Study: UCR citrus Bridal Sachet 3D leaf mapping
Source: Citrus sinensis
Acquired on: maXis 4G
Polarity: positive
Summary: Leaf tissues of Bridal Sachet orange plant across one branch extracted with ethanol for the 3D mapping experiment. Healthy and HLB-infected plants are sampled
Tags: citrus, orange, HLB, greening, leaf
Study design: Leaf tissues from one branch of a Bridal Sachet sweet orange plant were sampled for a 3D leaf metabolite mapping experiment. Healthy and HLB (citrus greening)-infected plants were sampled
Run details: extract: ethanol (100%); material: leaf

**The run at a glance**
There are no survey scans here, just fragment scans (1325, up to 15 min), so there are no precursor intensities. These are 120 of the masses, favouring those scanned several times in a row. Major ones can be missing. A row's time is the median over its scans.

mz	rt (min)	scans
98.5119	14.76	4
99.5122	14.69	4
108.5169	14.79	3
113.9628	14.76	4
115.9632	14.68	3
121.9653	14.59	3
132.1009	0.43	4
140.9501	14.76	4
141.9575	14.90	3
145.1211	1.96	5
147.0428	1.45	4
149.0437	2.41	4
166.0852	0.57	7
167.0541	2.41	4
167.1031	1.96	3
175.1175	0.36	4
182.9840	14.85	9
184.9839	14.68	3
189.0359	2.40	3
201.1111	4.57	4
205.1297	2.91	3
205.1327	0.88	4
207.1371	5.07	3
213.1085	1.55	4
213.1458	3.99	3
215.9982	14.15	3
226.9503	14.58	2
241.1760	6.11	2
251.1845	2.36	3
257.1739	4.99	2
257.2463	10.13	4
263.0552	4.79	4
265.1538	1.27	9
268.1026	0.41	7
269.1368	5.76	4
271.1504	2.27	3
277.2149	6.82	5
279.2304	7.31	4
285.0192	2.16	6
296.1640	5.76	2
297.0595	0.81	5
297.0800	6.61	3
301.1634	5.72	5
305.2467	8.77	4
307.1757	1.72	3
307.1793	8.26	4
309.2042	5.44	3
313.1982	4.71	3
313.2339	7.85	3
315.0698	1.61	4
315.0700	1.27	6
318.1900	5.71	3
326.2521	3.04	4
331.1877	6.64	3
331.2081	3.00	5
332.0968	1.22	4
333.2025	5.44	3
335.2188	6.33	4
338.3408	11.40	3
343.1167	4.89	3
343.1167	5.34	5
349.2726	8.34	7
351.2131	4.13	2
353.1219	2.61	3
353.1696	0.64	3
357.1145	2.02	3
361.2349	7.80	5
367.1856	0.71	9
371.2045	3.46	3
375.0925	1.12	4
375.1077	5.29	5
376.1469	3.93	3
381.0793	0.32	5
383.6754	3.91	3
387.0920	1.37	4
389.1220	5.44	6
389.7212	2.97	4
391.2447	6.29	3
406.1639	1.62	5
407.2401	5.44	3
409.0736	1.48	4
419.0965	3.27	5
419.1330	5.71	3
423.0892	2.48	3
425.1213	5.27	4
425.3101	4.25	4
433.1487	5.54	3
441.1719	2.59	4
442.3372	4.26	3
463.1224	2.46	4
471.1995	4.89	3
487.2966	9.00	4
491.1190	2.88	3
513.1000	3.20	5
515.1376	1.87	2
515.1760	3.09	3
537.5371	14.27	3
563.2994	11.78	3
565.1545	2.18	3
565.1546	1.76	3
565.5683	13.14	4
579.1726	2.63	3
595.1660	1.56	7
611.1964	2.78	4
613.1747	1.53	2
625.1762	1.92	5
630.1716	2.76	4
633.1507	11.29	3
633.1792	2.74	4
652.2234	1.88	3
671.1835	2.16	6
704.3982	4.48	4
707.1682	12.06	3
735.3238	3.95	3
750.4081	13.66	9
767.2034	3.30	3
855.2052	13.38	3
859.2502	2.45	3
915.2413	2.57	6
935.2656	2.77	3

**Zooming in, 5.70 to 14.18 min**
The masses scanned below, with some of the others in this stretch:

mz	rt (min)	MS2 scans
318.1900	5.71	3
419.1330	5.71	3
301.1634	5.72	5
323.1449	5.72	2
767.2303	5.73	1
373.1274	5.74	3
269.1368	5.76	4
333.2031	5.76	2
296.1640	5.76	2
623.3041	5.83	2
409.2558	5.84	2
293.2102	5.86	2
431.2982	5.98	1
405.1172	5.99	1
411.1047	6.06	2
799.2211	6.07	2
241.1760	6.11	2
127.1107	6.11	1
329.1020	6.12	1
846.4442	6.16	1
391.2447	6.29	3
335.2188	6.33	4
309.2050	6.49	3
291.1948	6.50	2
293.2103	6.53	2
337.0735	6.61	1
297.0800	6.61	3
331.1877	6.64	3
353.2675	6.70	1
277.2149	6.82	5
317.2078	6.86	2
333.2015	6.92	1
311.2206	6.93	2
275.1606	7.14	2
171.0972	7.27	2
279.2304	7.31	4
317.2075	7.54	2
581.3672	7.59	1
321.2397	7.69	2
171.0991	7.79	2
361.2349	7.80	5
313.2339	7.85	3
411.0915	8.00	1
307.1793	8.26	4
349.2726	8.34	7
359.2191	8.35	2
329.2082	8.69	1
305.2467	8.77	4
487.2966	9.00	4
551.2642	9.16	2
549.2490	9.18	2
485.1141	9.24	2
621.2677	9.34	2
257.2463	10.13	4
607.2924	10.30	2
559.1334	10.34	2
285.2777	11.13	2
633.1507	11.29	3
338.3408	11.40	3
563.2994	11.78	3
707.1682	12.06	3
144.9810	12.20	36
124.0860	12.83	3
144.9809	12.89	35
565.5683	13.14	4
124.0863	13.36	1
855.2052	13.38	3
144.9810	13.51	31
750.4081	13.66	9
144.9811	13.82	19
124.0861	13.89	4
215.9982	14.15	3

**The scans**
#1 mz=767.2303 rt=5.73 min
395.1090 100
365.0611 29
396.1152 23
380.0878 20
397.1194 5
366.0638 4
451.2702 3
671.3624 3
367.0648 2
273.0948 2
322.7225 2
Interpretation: The ion is C40H40NaO14+. Estimated probability 1.00. Likely class: Flavonoids.
Peak assignments: 380.0878: C21H16O7+•; 365.0611: C18H14NaO7+

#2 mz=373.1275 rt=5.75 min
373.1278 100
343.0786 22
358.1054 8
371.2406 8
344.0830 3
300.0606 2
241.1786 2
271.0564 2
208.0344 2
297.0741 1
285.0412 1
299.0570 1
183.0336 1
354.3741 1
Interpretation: [M+H]+ of C20H20O7; a weak lead is Tangeritin, COc1ccc(-c2cc(=O)c3c(OC)c(OC)c(OC)c(OC)c3o2)cc1 or something close to it. Estimated probability 0.56. Likely class: Flavonoids.
Structure candidates for C20H20O7 [M+H]+, most likely first: 22% Tangeritin, COc1ccc(-c2cc(=O)c3c(OC)c(OC)c(OC)c(OC)c3o2)cc1; 5% Sinensetin, COc1ccc(-c2cc(=O)c3c(OC)c(OC)c(OC)cc3o2)cc1OC; 4% Auranetin, COc1ccc(-c2oc3c(OC)c(OC)c(OC)cc3c(=O)c2OC)cc1; 69% other
Peak assignments: 358.1054: C19H18O7+•; 343.0786: C18H15O7+; 297.0741: C17H13O5+

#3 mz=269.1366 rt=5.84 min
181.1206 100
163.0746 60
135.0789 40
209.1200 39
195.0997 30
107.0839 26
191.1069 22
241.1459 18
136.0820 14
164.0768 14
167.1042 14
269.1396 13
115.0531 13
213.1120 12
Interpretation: Tentative composition C14H21O5+. A better scan would help confirm this. Estimated probability 0.88.
Peak assignments: 269.1396: C14H21O5+ (precursor); 213.1120: C11H17O4+; 195.0997: C11H15O3+; 191.1069: C12H15O2+; 181.1206: C11H17O2+; 163.0746: C10H11O2+; 135.0789: C9H11O+; 115.0531: C9H7+

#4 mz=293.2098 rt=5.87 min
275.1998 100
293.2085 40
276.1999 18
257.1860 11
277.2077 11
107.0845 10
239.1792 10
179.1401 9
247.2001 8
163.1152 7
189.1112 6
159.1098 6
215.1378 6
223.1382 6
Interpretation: C18H29O3+; most likely C18H28O3 as [M+H]+. No structure assigned. Estimated probability 0.81.
Peak assignments: 293.2085: C18H29O3+ (precursor); 275.1998: C18H27O2+; 239.1792: C18H23+; 107.0845: C8H11+

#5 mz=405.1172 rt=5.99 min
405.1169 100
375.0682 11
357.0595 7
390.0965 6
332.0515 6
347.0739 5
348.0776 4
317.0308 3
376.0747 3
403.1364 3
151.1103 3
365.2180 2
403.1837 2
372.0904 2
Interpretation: C20H21O9+; most likely C20H20O9 as [M+H]+. No structure assigned.

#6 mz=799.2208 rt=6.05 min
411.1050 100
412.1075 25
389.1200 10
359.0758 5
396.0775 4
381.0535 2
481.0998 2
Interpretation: The ion is C40H40NaO16+. Estimated probability 0.98. Likely class: Flavonoids.
Peak assignments: 359.0758: C18H15O8+

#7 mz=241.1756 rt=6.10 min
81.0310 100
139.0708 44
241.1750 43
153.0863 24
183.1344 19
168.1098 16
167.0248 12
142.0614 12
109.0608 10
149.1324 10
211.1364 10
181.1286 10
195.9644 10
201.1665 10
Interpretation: Not annotated.

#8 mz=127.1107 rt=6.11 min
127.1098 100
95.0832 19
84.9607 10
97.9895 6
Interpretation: The ion is C8H15O+. A better scan would help confirm this.

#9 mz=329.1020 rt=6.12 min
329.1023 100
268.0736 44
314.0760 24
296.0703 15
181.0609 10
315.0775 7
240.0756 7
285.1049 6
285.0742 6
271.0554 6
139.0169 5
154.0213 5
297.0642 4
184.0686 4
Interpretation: C18H17O6+; most likely C18H16O6 as [M+H]+. No structure assigned.

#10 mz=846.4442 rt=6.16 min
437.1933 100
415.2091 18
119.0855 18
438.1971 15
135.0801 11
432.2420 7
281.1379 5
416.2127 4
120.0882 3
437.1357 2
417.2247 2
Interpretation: Tentative composition C48H64NO12+. This ion alone may not settle the call. Estimated probability 0.75.
Peak assignments: 437.1933: C26H29O6+; 432.2420: C17H38NO11+; 415.2091: C24H31O6+; 281.1379: C15H21O5+; 135.0801: C9H11O+; 119.0855: C9H11+

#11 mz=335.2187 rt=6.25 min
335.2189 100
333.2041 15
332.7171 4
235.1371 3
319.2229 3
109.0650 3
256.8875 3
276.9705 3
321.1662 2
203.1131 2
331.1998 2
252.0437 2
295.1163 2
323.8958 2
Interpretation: Tentative composition C18H32NaO4+.

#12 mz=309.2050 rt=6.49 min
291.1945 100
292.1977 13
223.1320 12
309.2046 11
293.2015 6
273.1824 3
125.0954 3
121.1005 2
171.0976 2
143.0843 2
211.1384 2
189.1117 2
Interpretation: Tentative composition C18H29O4+. Estimated probability 0.77.
Peak assignments: 309.2046: C18H29O4+ (precursor); 291.1945: C18H27O3+; 223.1320: C13H19O3+

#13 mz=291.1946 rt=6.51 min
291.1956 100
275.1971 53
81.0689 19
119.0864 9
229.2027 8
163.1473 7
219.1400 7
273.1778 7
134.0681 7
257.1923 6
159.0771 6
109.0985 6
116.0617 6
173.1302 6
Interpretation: The ion is C18H27O3+.

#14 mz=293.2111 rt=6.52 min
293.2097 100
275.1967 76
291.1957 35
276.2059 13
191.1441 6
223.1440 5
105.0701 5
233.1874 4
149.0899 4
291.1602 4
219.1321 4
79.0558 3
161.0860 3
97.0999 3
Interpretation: C18H29O3+; most likely C18H28O3 as [M+H]+. No structure assigned.

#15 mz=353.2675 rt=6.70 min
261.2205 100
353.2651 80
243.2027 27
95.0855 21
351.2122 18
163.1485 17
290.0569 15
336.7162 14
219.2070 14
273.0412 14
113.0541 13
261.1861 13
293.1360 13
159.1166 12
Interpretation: Tentative composition C21H37O4+.

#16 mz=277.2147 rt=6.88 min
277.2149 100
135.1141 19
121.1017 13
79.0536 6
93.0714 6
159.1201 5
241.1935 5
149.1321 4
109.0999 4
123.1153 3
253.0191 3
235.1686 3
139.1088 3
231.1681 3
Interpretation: Tentative composition C18H29O2+.

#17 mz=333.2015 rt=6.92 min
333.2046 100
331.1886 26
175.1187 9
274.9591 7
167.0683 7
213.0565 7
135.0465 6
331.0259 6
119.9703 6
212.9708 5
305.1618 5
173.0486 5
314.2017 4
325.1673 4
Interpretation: Tentative composition C18H30NaO4+. This ion alone may not settle the call.

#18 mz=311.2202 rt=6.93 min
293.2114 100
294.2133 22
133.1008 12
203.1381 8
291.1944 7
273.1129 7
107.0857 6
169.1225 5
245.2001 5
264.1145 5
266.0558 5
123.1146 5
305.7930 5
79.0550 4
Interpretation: Tentative composition C18H31O4+. Estimated probability 0.59.
Peak assignments: 293.2114: C18H29O3+; 169.1225: C10H17O2+; 133.1008: C10H13+; 107.0857: C8H11+

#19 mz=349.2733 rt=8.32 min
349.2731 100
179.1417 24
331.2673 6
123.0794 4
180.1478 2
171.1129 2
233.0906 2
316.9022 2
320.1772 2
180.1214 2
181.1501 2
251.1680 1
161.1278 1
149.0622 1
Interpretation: The ion is C22H37O3+. Estimated probability 0.91.
Peak assignments: 349.2731: C22H37O3+ (precursor); 179.1417: C12H19O+; 123.0794: C8H11O+

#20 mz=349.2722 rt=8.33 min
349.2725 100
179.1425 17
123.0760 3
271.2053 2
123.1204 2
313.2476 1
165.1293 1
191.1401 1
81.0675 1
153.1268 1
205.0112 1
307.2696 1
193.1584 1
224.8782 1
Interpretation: The ion is C22H37O3+. Estimated probability 0.94.
Peak assignments: 349.2725: C22H37O3+ (precursor); 271.2053: C19H27O+; 193.1584: C13H21O+; 179.1425: C12H19O+; 153.1268: C10H17O+

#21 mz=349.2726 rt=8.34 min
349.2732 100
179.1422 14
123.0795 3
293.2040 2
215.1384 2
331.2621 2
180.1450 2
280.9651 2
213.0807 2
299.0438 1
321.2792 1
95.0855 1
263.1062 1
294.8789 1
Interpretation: The ion is C22H37O3+. Estimated probability 0.98.
Peak assignments: 349.2732: C22H37O3+ (precursor); 331.2621: C22H35O2+; 321.2792: C21H37O2+; 179.1422: C12H19O+; 123.0795: C8H11O+; 95.0855: C7H11+

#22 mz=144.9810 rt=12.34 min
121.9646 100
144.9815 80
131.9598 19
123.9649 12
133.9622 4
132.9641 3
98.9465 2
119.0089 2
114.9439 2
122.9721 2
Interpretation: Likely inorganic or metal-containing ion. Estimated probability 0.80.

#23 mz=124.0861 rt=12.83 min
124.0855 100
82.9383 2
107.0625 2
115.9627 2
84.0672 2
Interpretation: The ion is C6H10N3+. A better scan would help confirm this.

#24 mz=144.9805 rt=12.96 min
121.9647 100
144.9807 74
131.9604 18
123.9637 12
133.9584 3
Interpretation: Likely inorganic or metal-containing ion. Estimated probability 0.80.

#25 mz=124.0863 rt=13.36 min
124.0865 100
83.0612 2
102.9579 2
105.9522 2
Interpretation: The ion is C6H10N3+. A better scan would help confirm this.

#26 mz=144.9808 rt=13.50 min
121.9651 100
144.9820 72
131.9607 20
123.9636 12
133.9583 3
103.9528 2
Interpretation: Likely inorganic or metal-containing ion. Estimated probability 0.80.

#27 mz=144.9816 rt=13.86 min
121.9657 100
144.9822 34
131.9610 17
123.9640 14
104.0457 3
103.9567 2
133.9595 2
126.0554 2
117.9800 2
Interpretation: Likely inorganic or metal-containing ion. Estimated probability 0.80.

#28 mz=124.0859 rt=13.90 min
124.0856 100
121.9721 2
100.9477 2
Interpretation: Tentative composition C6H10N3+. A better scan would help confirm this.

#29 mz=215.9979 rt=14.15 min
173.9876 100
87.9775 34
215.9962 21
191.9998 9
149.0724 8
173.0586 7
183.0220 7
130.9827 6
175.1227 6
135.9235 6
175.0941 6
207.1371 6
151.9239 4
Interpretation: Likely inorganic or metal-containing ion. A better scan would help confirm this. Estimated probability 0.77.

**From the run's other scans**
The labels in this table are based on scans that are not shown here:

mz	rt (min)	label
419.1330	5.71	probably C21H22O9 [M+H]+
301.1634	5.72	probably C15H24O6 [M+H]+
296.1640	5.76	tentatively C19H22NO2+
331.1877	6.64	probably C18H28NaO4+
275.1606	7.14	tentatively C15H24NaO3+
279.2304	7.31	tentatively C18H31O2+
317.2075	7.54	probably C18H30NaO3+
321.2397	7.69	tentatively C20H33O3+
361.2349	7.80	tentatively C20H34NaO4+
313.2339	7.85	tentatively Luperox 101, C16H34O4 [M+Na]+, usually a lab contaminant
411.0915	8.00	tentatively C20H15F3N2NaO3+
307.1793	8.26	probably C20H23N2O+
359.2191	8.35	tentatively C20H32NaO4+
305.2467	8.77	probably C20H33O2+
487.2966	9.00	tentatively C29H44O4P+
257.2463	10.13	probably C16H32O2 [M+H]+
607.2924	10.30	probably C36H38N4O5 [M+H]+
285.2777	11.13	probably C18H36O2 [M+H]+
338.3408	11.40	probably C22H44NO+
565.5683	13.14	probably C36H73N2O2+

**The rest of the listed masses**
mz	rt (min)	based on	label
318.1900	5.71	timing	probably [M+NH4]+ of the molecule that gives 301.1634 (C15H24O6)
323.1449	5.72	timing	probably [M+Na]+ of the molecule that gives 301.1634 (C15H24O6)
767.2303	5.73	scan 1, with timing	probably [2M+Na]+ of the molecule that gives 373.1274 (tentatively Tangeritin or an isomer)
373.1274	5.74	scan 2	tentatively Tangeritin or an isomer, C20H20O7 [M+H]+
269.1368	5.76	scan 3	tentatively C14H21O5+
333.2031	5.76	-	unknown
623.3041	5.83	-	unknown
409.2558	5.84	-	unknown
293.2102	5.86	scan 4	probably C18H28O3 [M+H]+
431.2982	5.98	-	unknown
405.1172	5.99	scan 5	probably C20H20O9 [M+H]+
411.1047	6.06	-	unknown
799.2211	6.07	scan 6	C40H40NaO16+
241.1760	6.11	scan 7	unknown
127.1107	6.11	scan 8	probably C8H15O+
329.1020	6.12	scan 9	probably C18H16O6 [M+H]+
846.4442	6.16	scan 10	tentatively C48H64NO12+
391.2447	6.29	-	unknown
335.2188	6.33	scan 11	tentatively C18H32NaO4+
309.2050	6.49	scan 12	tentatively C18H29O4+
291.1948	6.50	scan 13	probably C18H27O3+
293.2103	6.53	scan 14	probably C18H28O3 [M+H]+
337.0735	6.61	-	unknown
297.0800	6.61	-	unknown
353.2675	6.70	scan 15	tentatively C21H37O4+
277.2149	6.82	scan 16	tentatively C18H29O2+
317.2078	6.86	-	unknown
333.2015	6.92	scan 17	tentatively C18H30NaO4+
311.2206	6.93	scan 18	tentatively C18H31O4+
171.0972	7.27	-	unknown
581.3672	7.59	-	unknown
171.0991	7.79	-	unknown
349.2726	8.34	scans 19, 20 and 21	C22H37O3+
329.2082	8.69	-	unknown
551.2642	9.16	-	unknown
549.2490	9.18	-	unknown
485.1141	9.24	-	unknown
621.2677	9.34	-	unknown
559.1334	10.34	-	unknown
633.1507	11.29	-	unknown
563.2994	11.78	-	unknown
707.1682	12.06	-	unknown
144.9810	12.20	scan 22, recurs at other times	probably an inorganic or metal-containing ion (perhaps background, or a peak's tail)
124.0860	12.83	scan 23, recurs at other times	probably C6H10N3+ (perhaps background, or a peak's tail)
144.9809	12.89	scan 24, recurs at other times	probably an inorganic or metal-containing ion (perhaps background, or a peak's tail)
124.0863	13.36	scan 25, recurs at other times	probably C6H10N3+ (perhaps background, or a peak's tail)
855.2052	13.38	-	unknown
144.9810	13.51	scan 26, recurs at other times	probably an inorganic or metal-containing ion (perhaps background, or a peak's tail)
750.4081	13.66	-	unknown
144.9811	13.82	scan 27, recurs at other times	probably an inorganic or metal-containing ion (perhaps background, or a peak's tail)
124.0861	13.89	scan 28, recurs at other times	tentatively C6H10N3+ (perhaps background, or a peak's tail)
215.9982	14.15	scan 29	probably an inorganic or metal-containing ion

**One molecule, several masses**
- At 5.72 min, 3 masses probably come from one molecule, C15H24O6: 301.1634 [M+H]+, 323.1449 [M+Na]+ and 318.1900 [M+NH4]+.
- At 5.74 min, 2 masses probably come from one molecule, tentatively Tangeritin or an isomer (C20H20O7): 373.1274 [M+H]+ and 767.2303 [2M+Na]+.